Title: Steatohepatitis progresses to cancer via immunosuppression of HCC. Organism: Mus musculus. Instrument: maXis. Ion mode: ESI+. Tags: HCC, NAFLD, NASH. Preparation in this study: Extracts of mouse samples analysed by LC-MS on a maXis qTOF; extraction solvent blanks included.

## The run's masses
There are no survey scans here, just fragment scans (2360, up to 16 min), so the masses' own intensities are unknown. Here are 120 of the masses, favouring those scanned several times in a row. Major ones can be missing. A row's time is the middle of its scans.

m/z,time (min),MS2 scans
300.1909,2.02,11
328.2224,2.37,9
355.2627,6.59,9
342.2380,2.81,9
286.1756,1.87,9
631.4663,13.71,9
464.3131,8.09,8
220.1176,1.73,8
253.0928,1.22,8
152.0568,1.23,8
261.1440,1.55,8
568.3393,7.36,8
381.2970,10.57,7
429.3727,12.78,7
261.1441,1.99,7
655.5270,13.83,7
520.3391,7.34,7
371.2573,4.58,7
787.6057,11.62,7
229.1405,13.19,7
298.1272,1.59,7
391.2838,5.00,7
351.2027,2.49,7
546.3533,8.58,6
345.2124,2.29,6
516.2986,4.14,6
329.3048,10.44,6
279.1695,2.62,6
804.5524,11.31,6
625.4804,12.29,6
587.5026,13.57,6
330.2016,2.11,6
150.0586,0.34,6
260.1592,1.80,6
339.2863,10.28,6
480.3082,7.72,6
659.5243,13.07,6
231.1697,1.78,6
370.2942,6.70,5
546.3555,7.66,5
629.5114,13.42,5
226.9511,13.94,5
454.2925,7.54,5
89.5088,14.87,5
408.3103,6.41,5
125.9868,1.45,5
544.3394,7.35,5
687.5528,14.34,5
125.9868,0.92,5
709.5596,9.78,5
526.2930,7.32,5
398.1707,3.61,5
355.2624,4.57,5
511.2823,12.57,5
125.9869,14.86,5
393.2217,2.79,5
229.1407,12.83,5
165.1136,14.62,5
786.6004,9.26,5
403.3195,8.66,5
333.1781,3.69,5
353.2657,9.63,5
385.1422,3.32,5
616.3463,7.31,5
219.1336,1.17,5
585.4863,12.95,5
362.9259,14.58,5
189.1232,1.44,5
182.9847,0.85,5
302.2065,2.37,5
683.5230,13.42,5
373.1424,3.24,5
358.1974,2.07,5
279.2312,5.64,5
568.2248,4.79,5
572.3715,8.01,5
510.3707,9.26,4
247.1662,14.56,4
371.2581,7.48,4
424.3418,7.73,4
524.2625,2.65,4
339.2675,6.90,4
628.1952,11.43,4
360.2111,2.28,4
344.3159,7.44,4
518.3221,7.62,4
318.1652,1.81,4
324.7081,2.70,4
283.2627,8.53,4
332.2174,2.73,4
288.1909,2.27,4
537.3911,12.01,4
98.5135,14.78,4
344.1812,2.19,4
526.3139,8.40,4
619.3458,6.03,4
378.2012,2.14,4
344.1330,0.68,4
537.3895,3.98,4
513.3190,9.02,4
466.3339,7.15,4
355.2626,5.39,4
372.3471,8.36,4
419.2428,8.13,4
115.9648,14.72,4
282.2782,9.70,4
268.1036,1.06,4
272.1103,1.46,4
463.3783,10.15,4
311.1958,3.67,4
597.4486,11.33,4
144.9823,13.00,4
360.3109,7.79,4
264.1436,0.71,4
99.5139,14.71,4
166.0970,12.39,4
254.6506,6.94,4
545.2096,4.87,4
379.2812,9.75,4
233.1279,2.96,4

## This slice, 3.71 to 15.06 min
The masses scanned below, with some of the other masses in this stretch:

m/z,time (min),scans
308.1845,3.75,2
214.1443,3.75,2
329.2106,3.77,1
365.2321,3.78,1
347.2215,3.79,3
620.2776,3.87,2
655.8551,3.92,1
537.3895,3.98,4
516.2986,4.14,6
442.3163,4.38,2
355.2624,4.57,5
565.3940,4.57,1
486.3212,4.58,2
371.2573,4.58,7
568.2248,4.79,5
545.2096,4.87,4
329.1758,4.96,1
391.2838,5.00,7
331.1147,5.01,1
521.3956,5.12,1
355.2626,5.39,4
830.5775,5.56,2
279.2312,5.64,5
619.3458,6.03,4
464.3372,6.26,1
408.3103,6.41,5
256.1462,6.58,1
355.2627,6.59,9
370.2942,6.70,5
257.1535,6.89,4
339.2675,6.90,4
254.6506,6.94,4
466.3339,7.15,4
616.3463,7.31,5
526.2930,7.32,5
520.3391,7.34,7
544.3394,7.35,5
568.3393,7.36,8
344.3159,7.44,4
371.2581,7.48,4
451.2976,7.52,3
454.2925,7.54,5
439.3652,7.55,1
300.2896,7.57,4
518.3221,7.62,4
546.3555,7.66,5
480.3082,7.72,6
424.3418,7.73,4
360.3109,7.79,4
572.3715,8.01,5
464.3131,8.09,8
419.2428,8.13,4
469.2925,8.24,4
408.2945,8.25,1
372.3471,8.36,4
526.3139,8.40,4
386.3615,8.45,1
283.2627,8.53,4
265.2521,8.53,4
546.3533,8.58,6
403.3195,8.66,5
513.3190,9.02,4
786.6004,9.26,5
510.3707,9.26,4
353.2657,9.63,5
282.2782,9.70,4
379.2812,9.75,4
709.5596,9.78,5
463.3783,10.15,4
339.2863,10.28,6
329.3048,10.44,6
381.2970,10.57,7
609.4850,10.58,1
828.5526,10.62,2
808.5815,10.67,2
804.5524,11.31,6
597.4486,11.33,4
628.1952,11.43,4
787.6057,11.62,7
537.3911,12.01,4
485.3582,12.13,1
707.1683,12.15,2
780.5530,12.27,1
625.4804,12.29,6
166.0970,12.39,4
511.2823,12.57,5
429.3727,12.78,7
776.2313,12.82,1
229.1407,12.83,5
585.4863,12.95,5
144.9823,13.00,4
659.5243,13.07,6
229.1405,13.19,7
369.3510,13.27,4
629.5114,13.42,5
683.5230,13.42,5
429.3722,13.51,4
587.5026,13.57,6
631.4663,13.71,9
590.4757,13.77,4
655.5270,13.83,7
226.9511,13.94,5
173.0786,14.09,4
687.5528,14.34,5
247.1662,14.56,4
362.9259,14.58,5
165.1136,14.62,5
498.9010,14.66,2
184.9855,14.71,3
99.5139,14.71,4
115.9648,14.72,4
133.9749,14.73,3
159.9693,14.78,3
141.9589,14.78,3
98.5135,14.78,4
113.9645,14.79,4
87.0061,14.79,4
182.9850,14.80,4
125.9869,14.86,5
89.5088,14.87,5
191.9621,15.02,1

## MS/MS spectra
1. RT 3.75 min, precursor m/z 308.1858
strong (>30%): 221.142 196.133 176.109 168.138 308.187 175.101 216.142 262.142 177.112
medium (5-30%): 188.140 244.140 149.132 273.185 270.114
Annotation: By mass alone: 168.138 C10H18NO+, 149.132 C11H17+. No formula scored well. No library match.

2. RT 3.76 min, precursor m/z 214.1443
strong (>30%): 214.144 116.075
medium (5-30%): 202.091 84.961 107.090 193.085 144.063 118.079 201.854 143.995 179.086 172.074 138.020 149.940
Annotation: Composition C11H20NO3+; not identified further. This scan alone may not settle the call. Much of the strong signal is not assigned to this ion.

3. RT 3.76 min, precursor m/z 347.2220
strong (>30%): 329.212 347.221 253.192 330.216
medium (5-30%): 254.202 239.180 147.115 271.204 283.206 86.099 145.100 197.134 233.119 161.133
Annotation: Neutral losses: H2O to 329.212. Composition C21H31O4+; not identified further. This scan alone may not settle the call. Confidence 0.97.

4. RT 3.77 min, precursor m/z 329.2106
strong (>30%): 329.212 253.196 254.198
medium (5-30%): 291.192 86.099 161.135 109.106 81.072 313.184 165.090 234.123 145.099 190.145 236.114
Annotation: Tentative composition C21H29O3+. Much of the strong signal is not assigned to this ion.

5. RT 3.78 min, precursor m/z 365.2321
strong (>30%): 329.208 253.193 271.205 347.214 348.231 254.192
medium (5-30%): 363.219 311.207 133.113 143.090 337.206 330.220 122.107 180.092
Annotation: Tentative composition C21H33O5+. Much of the strong signal is not assigned to this ion.

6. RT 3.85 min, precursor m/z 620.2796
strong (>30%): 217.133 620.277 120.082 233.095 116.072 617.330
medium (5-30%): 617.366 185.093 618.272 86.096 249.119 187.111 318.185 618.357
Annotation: By mass alone: 86.096 C5H12N+. Commonly read as 86.096 (leucine or isoleucine immonium), though other structures fit. No formula scored well. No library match.

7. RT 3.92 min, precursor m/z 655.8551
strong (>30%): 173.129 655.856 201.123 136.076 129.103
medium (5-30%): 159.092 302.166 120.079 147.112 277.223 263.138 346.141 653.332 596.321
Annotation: By mass alone: 147.112 C6H15N2O2+, 136.076 C8H10NO+. Commonly read as 136.076 (tyrosine immonium), though other structures fit. No formula scored well. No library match.

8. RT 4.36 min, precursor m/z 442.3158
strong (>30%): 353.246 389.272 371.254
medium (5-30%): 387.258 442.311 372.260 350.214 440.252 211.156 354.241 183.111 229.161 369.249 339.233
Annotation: Tentative composition C24H44NO6+. Much of the strong signal is not assigned to this ion.

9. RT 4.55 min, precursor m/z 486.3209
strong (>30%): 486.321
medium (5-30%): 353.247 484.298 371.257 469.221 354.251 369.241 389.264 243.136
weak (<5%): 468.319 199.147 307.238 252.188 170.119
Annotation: Tentative composition C29H44NO5+.

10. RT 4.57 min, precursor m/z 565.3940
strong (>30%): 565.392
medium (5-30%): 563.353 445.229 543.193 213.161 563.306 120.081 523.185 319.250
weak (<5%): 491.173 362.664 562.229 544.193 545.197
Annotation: By mass alone: 120.081 C8H10N+. Commonly read as 120.081 (phenylalanine immonium), though other structures fit. No formula scored well. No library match.

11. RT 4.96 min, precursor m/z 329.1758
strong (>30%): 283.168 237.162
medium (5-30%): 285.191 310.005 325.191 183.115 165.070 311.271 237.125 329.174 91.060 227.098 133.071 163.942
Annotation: Composition C20H25O4+; not identified further. This scan alone may not settle the call. Confidence 0.91.

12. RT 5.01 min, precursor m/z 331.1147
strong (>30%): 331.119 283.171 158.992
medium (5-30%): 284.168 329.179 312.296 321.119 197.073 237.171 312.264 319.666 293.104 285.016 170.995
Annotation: No formula scored well. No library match.

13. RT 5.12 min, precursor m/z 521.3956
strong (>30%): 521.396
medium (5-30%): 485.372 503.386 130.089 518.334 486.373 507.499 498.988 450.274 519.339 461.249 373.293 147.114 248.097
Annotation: Neutral losses: H2O to 503.386. Tentative composition C30H53N2O5+. This scan alone may not settle the call.

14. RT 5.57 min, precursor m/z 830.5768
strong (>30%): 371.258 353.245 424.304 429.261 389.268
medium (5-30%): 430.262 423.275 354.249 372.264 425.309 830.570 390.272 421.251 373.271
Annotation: [2M+NH4]+ of C24H38O5; probably 3-alpha-7-beta-12-keto, CC(CCC(=O)O)C1CCC2C3C(O)CC4CC(O)CCC4(C)C3CC(=O)C12C or a near isomer. Confidence 0.72. Class: Steroids and steroid derivatives. This ion alone may not settle the call.

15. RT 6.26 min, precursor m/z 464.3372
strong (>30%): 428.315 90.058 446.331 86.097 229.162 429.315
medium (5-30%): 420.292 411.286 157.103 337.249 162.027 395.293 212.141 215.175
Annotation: Neutral losses: 2 H2O to 428.315. Composition C27H46NO5+; not identified further. Much of the strong signal is not assigned to this ion.

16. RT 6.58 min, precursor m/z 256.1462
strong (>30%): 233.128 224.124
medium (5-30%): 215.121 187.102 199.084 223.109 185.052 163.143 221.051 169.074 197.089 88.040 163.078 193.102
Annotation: No formula scored well. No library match.

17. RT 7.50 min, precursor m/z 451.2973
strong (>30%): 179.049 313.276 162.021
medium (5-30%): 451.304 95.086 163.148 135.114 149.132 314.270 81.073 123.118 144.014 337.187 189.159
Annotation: Tentative composition C25H43N2O3S+. Confidence 0.57.
Chance of each structure for C25H42N2O3S [M+H]+:
S-[(2E,6E,10E)-geranylgeranyl]-cysteinylglycine, CC(C)=CCCC(C)=CCCC(C)=CCCC(C)=CCSCC(N)C(=O)NCC(=O)O, p=0.16
none of these, p=0.84

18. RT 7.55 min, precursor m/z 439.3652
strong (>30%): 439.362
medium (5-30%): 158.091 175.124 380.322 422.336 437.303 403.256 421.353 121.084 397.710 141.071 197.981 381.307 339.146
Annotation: Neutral losses: H2O to 421.353. Composition C24H47N4O3+; not identified further. This scan alone may not settle the call.

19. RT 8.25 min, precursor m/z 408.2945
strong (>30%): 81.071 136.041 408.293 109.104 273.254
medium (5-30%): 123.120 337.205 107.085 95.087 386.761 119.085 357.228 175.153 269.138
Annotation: Tentative composition C24H42NO2S+. This scan alone may not settle the call. Much of the strong signal is not assigned to this ion.

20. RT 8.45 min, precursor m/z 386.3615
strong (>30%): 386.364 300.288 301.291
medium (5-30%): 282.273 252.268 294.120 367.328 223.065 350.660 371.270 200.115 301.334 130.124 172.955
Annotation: Tentative composition C23H48NO3+.

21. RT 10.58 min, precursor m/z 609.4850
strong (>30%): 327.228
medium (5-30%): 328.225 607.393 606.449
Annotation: Tentative composition C38H66NaO4+. Confidence 0.59.
Chance of each structure for C38H66O4 [M+Na]+:
CCCCCC=CCC=CCC=CCC=CCCCC(=O)OC(CCCCCCCCC)CCCCCCCC(=O)O, p=0.07
CCCCCC=CCC=CCC=CCC=CCCCC(=O)OC(CCCCCCC)CCCCCCCCCC(=O)O, p=0.05
12-hydroxy stearic acid-C20:4, CCCCCC=CCC=CCC=CCC=CCCCC(=O)OC(CCCCCC)CCCCCCCCCCC(=O)O, p=0.05
CCCCCC=CCC=CCC=CCC=CCCCC(=O)OC(CCCCCCCCCCC)CCCCCC(=O)O, p=0.04
CCCCCC=CCC=CCC=CCC=CCCCC(=O)OC(CCCCCCCC)CCCCCCCCC(=O)O, p=0.04
none of these, p=0.75

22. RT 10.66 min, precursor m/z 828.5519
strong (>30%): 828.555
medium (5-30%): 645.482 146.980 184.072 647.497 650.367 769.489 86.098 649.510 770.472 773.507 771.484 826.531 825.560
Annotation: Composition C46H80NNaO8P+; not identified further. This scan alone may not settle the call.

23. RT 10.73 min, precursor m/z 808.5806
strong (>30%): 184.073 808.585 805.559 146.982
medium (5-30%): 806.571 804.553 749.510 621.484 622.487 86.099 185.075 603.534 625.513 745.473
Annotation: Neutral losses: C3H9N to 749.510. Tentative composition C44H84NNaO8P+. Confidence 0.64. Class: Glycerophospholipids.

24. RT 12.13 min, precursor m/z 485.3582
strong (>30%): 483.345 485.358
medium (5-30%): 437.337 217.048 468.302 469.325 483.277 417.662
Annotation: Tentative composition C29H50NaO4+. This scan alone may not settle the call.

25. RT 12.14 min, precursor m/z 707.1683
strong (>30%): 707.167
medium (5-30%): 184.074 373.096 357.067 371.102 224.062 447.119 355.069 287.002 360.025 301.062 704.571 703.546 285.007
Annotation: No formula scored well. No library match.

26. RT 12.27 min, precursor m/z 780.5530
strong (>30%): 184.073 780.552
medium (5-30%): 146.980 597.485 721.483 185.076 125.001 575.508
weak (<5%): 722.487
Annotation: Tentative composition C42H80NNaO8P+. Confidence 0.62. Class: Glycerophospholipids.

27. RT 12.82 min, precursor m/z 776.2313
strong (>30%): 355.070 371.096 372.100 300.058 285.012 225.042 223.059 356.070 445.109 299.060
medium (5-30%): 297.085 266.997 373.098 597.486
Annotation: Reads as siloxane background ion. This scan alone may not settle the call. Confidence 0.93.

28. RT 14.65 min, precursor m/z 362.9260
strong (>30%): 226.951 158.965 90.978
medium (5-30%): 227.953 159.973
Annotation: Reads as salt cluster ion. Confidence 0.80.

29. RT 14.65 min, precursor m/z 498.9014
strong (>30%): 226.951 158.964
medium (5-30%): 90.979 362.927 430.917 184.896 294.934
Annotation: Reads as salt cluster ion. Confidence 0.80.

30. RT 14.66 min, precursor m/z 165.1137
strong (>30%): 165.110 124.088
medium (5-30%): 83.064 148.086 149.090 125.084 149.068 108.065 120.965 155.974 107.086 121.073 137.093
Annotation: Neutral losses: NH3 to 148.086. By mass alone: 148.086 C8H10N3+, 107.086 C8H11+. No formula scored well. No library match.

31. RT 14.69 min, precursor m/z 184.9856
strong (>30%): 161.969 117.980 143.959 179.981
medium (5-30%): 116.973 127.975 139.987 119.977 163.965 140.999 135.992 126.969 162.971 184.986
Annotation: Reads as inorganic or metal-containing ion. Confidence 0.80.

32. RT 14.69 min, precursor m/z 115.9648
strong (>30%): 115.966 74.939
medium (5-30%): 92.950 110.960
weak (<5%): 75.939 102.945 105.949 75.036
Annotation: Reads as inorganic or metal-containing ion. Confidence 0.80.

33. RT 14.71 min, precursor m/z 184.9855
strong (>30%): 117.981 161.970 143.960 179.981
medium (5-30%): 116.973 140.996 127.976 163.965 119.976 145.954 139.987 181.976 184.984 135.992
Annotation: Reads as inorganic or metal-containing ion. Confidence 0.80.

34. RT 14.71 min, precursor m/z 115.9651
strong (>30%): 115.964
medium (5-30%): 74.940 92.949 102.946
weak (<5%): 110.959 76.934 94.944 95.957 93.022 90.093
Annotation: Reads as inorganic or metal-containing ion. Confidence 0.80.

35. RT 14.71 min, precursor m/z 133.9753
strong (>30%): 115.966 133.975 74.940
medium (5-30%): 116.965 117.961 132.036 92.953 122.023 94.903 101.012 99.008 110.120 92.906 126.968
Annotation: Reads as inorganic or metal-containing ion. Confidence 0.80.

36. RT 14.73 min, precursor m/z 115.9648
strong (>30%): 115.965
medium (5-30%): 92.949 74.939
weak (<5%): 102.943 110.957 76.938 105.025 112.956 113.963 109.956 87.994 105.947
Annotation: Reads as inorganic or metal-containing ion. Confidence 0.80.

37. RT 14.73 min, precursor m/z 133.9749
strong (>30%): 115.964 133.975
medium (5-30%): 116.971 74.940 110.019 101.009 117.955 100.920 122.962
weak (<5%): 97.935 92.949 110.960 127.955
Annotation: Reads as inorganic or metal-containing ion. Confidence 0.80.

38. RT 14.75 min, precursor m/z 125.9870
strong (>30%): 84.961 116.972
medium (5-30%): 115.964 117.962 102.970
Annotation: Reads as inorganic or metal-containing ion. Confidence 0.80.

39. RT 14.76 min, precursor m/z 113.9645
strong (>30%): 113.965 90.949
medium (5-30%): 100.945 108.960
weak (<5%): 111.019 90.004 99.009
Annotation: Probably not a sample metabolite as such: iron adduct ion, FeC2H4NO+. Confidence 0.96.

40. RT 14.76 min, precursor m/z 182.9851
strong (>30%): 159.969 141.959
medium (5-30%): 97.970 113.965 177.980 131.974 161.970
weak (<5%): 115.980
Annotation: Reads as inorganic or metal-containing ion. Confidence 0.80.

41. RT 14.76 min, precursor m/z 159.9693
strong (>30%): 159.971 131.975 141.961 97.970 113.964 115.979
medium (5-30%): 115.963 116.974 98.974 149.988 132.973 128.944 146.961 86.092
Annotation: Reads as inorganic or metal-containing ion. Confidence 0.80.

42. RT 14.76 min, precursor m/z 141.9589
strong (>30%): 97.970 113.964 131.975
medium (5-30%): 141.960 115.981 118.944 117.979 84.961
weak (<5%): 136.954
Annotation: Reads as inorganic or metal-containing ion. Confidence 0.80.

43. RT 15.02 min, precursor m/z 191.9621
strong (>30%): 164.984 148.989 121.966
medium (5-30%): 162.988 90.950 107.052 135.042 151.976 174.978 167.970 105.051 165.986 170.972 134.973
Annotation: Reads as inorganic or metal-containing ion. Confidence 0.65.

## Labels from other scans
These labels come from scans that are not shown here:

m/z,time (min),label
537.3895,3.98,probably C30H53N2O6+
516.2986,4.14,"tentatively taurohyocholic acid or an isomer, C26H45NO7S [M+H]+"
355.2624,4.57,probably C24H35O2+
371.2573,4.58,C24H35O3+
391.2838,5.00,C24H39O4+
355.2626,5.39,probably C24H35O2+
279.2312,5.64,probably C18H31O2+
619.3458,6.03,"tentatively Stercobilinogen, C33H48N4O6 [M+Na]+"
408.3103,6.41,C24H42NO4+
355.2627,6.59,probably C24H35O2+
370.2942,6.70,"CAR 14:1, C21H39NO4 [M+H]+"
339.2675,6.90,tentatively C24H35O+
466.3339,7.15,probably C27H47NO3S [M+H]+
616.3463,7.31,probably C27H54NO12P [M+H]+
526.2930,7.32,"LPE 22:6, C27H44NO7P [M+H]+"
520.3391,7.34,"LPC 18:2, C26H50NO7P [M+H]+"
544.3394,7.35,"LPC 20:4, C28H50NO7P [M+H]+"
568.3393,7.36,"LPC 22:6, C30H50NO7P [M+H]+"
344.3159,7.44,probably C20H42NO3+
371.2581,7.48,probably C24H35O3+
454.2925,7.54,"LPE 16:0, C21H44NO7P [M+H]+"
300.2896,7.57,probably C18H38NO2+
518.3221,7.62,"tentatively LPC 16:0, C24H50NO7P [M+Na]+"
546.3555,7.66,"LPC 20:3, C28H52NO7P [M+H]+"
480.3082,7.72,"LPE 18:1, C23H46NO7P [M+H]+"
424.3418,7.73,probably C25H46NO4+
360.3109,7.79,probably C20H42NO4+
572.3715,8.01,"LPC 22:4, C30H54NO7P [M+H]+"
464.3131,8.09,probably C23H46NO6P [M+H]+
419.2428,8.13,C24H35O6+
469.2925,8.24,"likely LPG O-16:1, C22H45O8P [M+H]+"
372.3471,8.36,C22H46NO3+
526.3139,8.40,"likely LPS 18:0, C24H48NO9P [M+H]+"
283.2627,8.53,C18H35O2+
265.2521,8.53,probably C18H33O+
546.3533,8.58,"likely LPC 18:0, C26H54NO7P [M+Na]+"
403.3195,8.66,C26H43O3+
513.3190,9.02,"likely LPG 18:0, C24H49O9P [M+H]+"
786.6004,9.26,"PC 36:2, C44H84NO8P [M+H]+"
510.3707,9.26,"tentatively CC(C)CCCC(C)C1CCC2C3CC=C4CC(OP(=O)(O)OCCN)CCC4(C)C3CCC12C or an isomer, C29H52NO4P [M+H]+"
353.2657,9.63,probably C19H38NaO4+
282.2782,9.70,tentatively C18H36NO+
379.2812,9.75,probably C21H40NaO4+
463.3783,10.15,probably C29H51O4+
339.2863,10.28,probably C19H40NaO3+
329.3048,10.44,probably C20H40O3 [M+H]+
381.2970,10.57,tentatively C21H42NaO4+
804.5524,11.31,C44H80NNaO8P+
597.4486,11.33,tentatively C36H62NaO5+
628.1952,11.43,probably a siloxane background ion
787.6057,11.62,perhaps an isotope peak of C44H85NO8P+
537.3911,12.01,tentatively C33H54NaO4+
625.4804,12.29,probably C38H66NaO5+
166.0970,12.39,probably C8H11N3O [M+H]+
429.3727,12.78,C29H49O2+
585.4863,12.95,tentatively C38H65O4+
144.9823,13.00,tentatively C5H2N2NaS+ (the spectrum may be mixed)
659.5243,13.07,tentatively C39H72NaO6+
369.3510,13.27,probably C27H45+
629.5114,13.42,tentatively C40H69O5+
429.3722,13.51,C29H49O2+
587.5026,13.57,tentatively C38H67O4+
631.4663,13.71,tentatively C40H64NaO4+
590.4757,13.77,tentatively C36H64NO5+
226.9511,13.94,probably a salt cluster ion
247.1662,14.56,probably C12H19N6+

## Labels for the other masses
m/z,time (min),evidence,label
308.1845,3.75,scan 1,unlabelled
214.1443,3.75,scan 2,probably C11H20NO3+ (the spectrum may be mixed)
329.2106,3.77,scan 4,tentatively C21H29O3+ (the spectrum may be mixed)
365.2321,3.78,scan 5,tentatively C21H33O5+ (the spectrum may be mixed)
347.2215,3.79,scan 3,probably C21H31O4+
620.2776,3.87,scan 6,unlabelled
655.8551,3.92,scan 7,unlabelled
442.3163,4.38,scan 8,tentatively C24H44NO6+ (the spectrum may be mixed)
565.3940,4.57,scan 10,unlabelled
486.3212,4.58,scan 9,tentatively C29H44NO5+
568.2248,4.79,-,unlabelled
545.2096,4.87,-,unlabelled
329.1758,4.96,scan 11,probably C20H25O4+
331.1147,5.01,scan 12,unlabelled
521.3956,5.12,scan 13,tentatively C30H53N2O5+
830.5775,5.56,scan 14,"likely 3-alpha-7-beta-12-keto or an isomer, C24H38O5 [2M+NH4]+"
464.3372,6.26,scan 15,probably C27H46NO5+ (the spectrum may be mixed)
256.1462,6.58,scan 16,unlabelled
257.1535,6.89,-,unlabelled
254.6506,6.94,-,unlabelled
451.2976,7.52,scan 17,tentatively C25H43N2O3S+
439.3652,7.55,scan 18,probably C24H47N4O3+
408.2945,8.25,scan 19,tentatively C24H42NO2S+ (the spectrum may be mixed)
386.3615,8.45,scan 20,tentatively C23H48NO3+
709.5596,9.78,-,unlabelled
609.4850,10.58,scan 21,tentatively C38H66NaO4+
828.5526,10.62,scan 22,probably C46H80NNaO8P+
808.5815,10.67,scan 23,tentatively C44H84NNaO8P+
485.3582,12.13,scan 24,tentatively C29H50NaO4+
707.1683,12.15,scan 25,unlabelled
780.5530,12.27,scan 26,tentatively C42H80NNaO8P+
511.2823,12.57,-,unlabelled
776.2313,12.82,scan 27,probably a siloxane background ion
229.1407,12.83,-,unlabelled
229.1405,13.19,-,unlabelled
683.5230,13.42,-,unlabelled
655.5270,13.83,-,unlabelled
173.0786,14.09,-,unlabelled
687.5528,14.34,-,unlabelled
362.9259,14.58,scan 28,probably a salt cluster ion
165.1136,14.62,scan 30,unlabelled
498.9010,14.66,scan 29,probably a salt cluster ion
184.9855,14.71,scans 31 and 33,probably an inorganic or metal-containing ion
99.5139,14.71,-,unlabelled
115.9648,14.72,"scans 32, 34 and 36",probably an inorganic or metal-containing ion
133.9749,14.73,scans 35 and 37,probably an inorganic or metal-containing ion
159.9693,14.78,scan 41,probably an inorganic or metal-containing ion
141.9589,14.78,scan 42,probably an inorganic or metal-containing ion
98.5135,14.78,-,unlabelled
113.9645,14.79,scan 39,probably an iron adduct ion
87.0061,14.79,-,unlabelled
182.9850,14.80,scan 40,probably an inorganic or metal-containing ion
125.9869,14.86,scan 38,probably an inorganic or metal-containing ion
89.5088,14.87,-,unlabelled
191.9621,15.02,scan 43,probably an inorganic or metal-containing ion